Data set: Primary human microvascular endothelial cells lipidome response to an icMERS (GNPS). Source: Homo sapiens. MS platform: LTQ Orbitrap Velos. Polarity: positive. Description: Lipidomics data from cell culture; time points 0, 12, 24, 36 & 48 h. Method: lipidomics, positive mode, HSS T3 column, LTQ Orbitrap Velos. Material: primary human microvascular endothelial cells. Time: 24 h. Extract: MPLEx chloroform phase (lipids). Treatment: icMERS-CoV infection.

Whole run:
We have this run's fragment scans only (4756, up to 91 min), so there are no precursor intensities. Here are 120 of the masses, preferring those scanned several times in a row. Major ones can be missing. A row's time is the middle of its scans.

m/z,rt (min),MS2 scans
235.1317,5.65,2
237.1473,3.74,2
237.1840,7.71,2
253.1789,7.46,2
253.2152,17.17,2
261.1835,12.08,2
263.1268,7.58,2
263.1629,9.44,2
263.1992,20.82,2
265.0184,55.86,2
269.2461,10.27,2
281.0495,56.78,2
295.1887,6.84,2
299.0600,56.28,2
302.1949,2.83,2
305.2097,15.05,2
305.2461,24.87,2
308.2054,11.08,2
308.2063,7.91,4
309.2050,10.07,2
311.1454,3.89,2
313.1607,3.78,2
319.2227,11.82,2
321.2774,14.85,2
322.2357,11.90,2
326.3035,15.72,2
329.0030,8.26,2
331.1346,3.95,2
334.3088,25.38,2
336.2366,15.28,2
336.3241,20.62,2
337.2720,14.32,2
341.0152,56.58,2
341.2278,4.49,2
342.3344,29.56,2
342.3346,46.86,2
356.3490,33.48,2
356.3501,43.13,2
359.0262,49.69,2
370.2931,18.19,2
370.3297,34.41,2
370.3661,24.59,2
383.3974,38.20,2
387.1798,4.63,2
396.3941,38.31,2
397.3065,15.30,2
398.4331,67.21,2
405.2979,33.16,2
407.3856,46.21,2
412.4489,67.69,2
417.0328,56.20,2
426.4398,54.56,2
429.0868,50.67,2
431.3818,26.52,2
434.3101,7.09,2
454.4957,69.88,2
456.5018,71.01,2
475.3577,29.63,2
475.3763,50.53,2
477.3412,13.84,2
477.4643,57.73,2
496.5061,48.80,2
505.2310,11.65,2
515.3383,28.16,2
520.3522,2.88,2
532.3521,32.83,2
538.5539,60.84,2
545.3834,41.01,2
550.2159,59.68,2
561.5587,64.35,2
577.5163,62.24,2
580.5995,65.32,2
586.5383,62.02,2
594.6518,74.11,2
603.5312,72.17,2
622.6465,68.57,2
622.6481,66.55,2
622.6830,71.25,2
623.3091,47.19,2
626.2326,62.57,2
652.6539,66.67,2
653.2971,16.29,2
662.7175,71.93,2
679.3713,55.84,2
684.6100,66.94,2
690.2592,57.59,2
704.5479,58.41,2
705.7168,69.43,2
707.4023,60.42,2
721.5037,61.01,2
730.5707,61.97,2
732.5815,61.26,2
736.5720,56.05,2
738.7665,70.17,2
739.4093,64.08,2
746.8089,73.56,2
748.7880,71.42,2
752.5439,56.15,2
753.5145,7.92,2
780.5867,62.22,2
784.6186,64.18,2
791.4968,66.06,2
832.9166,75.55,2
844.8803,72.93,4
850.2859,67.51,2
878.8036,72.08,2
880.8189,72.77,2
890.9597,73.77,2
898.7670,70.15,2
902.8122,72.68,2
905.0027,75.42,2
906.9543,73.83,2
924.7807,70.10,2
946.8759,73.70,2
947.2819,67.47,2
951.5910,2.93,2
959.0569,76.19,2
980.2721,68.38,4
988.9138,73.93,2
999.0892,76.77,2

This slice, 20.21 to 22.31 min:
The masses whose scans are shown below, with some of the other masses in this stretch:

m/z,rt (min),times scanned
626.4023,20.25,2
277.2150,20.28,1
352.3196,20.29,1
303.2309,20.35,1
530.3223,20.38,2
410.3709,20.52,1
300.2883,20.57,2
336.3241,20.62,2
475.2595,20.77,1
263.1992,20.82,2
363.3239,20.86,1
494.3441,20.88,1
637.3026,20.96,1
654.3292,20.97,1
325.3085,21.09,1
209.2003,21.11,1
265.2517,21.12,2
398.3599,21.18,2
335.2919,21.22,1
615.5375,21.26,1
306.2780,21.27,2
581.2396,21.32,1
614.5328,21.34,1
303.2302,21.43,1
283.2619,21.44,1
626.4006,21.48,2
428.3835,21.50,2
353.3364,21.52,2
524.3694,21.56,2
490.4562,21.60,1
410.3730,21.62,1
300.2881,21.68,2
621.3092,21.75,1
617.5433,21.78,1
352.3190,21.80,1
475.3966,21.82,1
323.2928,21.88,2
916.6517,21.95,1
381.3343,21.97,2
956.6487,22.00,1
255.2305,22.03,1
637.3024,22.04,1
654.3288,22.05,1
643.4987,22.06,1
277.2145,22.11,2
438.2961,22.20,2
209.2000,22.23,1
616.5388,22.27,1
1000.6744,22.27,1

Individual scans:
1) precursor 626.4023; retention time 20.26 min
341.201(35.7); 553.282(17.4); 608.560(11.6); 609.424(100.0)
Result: The ion is C37H56NO7+. This scan alone may not settle the call. Much of the strong signal is not assigned to this ion.

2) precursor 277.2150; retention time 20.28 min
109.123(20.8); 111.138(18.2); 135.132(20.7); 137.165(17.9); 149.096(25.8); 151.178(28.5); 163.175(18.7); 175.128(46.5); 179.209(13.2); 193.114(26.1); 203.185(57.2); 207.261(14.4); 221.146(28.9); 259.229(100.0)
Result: Best ion formula, uncertain: C18H29O2+. Much of the strong signal is not assigned to this ion.

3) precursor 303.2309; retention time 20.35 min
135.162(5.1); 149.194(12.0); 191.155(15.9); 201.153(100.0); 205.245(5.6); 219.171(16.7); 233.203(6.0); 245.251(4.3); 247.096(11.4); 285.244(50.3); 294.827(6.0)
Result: The ion is C20H31O2+. This scan alone may not settle the call.

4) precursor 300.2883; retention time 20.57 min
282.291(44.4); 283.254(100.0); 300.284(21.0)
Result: The ion is C18H38NO2+. Much of the strong signal is not assigned to this ion.

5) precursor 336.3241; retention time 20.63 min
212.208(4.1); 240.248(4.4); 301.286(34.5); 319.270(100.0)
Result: The ion is C22H42NO+. This scan alone may not settle the call. Much of the strong signal is not assigned to this ion.

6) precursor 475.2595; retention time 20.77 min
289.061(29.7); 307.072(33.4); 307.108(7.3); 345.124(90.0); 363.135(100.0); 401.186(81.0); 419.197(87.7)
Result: Precursor loses C4H8 to 419.197. Candidate ion formulas, none certain: C27H40O5P+, score 0.09. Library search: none.

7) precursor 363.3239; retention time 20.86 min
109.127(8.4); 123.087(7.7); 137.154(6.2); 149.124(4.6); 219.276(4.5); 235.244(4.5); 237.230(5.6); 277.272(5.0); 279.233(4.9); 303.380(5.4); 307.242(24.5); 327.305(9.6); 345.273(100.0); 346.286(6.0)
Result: Best ion formula, uncertain: C24H43O2+. This scan alone may not settle the call. Much of the strong signal is not assigned to this ion.

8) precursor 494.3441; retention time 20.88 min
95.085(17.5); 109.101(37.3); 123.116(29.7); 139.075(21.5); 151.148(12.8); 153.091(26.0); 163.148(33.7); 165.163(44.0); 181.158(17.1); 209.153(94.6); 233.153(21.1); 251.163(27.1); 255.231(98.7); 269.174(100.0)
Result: Likely formula C28H44O6 ([M+NH4]+, ion C28H48NO6+). Confidence 0.78.
Peaks: 95.085: C7H11+; 109.101: C8H13+; 123.116: C9H15+; 139.075: C8H11O2+; 151.148: C11H19+; 153.091: C9H13O2+; 163.148: C12H19+; 165.163: C12H21+; 181.158: C12H21O+; 209.153: C13H21O2+; 233.153: C15H21O2+; 251.163: C15H23O3+; 255.231: C16H31O2+; 269.174: C15H25O4+

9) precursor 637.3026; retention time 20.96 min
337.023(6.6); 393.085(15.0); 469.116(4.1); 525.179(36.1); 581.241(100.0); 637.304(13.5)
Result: Precursor loses C4H8 to 581.241. Candidate ion formulas, none certain: C29H49O15+, score 0.69. Top candidate: [M+H]+ of C29H48O15. Assuming C29H49O15+: fragment formulas: 581.241 C25H41O15+, 525.179 C21H33O15+, 469.116 C17H25O15+, 393.085 C11H21O15+. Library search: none.

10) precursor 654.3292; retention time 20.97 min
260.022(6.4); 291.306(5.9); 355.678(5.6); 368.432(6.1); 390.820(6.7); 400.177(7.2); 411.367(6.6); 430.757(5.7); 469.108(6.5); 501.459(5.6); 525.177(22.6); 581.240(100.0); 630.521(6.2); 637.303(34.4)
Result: Best ion formula, uncertain: C33H54NO8P2+. Confidence 0.58.
Chance of each structure for C33H50O8P2 [M+NH4]+: CC(C)(C)c1ccc(OP2(=O)OCC3(CO2)COP(=O)(Oc2ccc(C(C)(C)C)cc2C(C)(C)C)OC3)c(C(C)(C)C)c1 (0.33); not listed (0.67)
Peaks: 260.022: C9H12NO4P2+; 525.177: C25H35O8P2+; 581.240: C29H43O8P2+; 637.303: C33H51O8P2+

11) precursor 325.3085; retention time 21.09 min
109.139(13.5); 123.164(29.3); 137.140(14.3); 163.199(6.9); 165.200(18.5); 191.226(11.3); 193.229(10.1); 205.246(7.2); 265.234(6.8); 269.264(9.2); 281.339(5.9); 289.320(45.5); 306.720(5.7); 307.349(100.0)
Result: The ion is C21H41O2+. This scan alone may not settle the call. Much of the strong signal is not assigned to this ion.

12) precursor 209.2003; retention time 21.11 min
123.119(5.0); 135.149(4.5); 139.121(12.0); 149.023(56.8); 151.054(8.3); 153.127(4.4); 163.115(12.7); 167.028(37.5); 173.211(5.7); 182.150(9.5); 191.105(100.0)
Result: Best ion formula, uncertain: C13H25N2+. This spectrum alone may not be enough to confirm it. Much of the strong signal is not assigned to this ion.

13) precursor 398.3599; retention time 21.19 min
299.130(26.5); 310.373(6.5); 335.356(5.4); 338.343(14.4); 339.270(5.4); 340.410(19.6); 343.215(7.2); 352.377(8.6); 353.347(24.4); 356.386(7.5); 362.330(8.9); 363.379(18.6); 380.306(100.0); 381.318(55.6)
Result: Best ion formula, uncertain: C24H48NO3+. This scan alone may not settle the call. Much of the strong signal is not assigned to this ion.

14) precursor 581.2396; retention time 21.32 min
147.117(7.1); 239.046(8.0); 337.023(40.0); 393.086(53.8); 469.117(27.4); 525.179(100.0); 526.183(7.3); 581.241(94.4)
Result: Precursor loses C4H8 to 525.179. By mass alone: 147.117 C11H15+. Formula: undetermined. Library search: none.

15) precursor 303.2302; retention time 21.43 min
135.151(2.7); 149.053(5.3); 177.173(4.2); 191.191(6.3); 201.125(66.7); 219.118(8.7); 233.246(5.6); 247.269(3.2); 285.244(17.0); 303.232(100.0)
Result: Best ion formula, uncertain: C20H31O2+. This scan alone may not settle the call.

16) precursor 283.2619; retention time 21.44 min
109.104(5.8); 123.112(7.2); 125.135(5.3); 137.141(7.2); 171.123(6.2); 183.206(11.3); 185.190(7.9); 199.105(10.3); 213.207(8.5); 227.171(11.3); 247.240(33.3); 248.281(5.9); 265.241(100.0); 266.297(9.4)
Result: Likely formula C18H34O2 ([M+H]+, ion C18H35O2+). Much of the strong signal is not assigned to this ion.

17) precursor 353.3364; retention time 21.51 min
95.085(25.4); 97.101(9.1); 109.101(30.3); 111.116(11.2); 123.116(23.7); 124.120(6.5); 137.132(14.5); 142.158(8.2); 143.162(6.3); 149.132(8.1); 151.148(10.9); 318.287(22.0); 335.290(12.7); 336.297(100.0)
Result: By mass alone: 151.148 C11H19+, 149.132 C11H17+, 142.158 C9H20N+, 137.132 C10H17+, 123.116 C9H15+, 111.116 C8H15+, 109.101 C8H13+, 97.101 C7H13+, 95.085 C7H11+. Formula: undetermined. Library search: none.

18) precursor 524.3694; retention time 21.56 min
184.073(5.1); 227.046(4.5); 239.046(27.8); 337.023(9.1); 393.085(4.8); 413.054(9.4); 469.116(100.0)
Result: The ion is C26H55NO7P+. Much of the strong signal is not assigned to this ion.

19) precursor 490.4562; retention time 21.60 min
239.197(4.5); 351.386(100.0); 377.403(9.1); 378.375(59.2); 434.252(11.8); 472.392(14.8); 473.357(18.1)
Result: The ion is C28H56N7+. This scan alone may not settle the call.

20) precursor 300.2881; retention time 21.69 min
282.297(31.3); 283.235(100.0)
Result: The ion is C18H38NO2+. Much of the strong signal is not assigned to this ion.

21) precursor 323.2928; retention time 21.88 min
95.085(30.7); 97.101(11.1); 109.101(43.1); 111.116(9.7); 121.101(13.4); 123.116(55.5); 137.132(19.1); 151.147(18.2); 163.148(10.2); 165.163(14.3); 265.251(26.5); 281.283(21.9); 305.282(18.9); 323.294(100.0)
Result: The ion is C21H39O2+. Confidence 1.00.
Peaks: 95.085: C7H11+; 97.101: C7H13+; 109.101: C8H13+; 111.116: C8H15+; 121.101: C9H13+; 123.116: C9H15+; 137.132: C10H17+; 151.147: C11H19+; 163.148: C12H19+; 165.163: C12H21+; 265.251: C18H33O+; 281.283: C19H37O+; 305.282: C21H37O+; 323.294: precursor

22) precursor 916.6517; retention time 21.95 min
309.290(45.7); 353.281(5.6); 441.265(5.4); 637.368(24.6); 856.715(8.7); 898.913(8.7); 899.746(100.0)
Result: Best ion formula, uncertain: C46H94NO16+. This scan alone may not settle the call. Much of the strong signal is not assigned to this ion.

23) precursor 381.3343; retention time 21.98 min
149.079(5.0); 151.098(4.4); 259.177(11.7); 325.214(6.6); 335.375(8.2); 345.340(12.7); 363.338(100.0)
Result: The ion is C24H45O3+. This scan alone may not settle the call. Much of the strong signal is not assigned to this ion.

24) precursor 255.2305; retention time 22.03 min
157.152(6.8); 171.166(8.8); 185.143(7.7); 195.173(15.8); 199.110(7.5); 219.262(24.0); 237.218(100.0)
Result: Likely formula C16H30O2 ([M+H]+, ion C16H31O2+).

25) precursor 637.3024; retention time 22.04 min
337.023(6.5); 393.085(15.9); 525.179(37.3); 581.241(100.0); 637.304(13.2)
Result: Precursor loses C4H8 to 581.241. Candidate ion formulas, none certain: C29H49O15+, score 0.64; C28H46N4NaO11+, score 0.20. Top candidate: [M+H]+ of C29H48O15. Assuming C29H49O15+: fragment formulas: 581.241 C25H41O15+, 525.179 C21H33O15+, 393.085 C11H21O15+. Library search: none.

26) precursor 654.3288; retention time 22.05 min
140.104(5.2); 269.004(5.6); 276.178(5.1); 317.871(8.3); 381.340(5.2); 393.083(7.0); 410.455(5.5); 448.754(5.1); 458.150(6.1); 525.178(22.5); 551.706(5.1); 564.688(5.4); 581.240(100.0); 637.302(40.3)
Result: Best ion formula, uncertain: C33H54NO8P2+. This spectrum alone may not be enough to confirm it. Confidence 0.65.
Chance of each structure for C33H50O8P2 [M+NH4]+: CC(C)(C)c1ccc(OP2(=O)OCC3(CO2)COP(=O)(Oc2ccc(C(C)(C)C)cc2C(C)(C)C)OC3)c(C(C)(C)C)c1 (0.34); not listed (0.66)
Peaks: 525.178: C25H35O8P2+; 581.240: C29H43O8P2+; 637.302: C33H51O8P2+

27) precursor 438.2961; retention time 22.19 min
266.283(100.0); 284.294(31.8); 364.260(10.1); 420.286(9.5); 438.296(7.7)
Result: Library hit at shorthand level: LPE O-16:1 | C21H44NO6P | [M+H]+. Double-bond position and branching are not determined.
Peaks: 266.283: C18H36N+; 284.294: C18H38NO+; 364.260: C18H39NO4P+; 420.286: C21H43NO5P+; 438.296: precursor

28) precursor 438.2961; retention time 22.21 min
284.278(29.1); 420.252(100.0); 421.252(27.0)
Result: The ion is C21H45NO6P+. This scan alone may not settle the call. Much of the strong signal is not assigned to this ion.

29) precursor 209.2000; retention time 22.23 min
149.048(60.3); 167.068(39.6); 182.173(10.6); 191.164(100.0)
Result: The ion is C13H25N2+. This scan alone may not settle the call. Much of the strong signal is not assigned to this ion.

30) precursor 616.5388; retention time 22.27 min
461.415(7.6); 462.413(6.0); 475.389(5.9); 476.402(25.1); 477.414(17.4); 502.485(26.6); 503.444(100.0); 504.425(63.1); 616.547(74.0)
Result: Reads as inorganic or metal-containing ion. This scan alone may not settle the call. Confidence 0.78.

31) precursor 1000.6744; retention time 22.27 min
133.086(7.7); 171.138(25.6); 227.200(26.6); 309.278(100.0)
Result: By mass alone: 171.138 C10H19O2+, 133.086 C6H13O3+. Formula: undetermined. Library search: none.

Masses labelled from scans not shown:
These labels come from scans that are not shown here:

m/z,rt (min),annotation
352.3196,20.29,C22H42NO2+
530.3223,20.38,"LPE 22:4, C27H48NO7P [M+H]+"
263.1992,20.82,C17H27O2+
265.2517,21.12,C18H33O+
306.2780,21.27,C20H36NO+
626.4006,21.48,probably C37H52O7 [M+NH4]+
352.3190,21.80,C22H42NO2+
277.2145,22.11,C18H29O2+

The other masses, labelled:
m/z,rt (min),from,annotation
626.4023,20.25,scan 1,probably C37H56NO7+ (the spectrum may be mixed)
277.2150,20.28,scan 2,tentatively C18H29O2+ (the spectrum may be mixed)
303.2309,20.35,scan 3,probably C20H31O2+
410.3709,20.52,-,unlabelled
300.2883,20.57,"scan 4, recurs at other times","probably C18H38NO2+ (the spectrum may be mixed) (perhaps background, or a peak's tail)"
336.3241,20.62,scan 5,probably C22H42NO+ (the spectrum may be mixed)
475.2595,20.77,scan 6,unlabelled
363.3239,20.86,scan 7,tentatively C24H43O2+ (the spectrum may be mixed)
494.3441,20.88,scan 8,probably C28H44O6 [M+NH4]+
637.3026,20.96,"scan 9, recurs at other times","unlabelled (perhaps background, or a peak's tail)"
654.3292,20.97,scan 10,tentatively C33H54NO8P2+
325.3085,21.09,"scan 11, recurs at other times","probably C21H41O2+ (the spectrum may be mixed) (perhaps background, or a peak's tail)"
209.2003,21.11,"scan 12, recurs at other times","tentatively C13H25N2+ (the spectrum may be mixed) (perhaps background, or a peak's tail)"
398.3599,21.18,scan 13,tentatively C24H48NO3+ (the spectrum may be mixed)
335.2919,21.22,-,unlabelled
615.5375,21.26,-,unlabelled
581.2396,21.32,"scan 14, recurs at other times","unlabelled (perhaps background, or a peak's tail)"
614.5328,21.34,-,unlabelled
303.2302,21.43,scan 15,tentatively C20H31O2+
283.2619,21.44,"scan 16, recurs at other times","probably C18H34O2 [M+H]+ (the spectrum may be mixed) (perhaps background, or a peak's tail)"
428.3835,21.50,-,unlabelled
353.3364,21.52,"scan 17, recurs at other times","unlabelled (perhaps background, or a peak's tail)"
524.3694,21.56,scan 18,probably C26H55NO7P+ (the spectrum may be mixed)
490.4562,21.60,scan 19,probably C28H56N7+
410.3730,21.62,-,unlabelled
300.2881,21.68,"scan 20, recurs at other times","probably C18H38NO2+ (the spectrum may be mixed) (perhaps background, or a peak's tail)"
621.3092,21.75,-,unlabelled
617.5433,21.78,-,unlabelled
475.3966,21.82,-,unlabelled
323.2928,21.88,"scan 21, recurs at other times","C21H39O2+ (perhaps background, or a peak's tail)"
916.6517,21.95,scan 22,tentatively C46H94NO16+ (the spectrum may be mixed)
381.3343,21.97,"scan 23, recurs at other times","probably C24H45O3+ (the spectrum may be mixed) (perhaps background, or a peak's tail)"
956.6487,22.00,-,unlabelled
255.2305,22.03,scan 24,probably C16H30O2 [M+H]+
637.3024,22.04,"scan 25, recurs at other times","unlabelled (perhaps background, or a peak's tail)"
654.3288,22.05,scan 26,tentatively C33H54NO8P2+
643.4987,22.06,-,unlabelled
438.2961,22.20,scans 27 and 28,"putatively LPE O-16:1, C21H44NO6P [M+H]+"
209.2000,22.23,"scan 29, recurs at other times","probably C13H25N2+ (the spectrum may be mixed) (perhaps background, or a peak's tail)"
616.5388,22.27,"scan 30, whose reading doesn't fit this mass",unlabelled
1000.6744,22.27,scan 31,unlabelled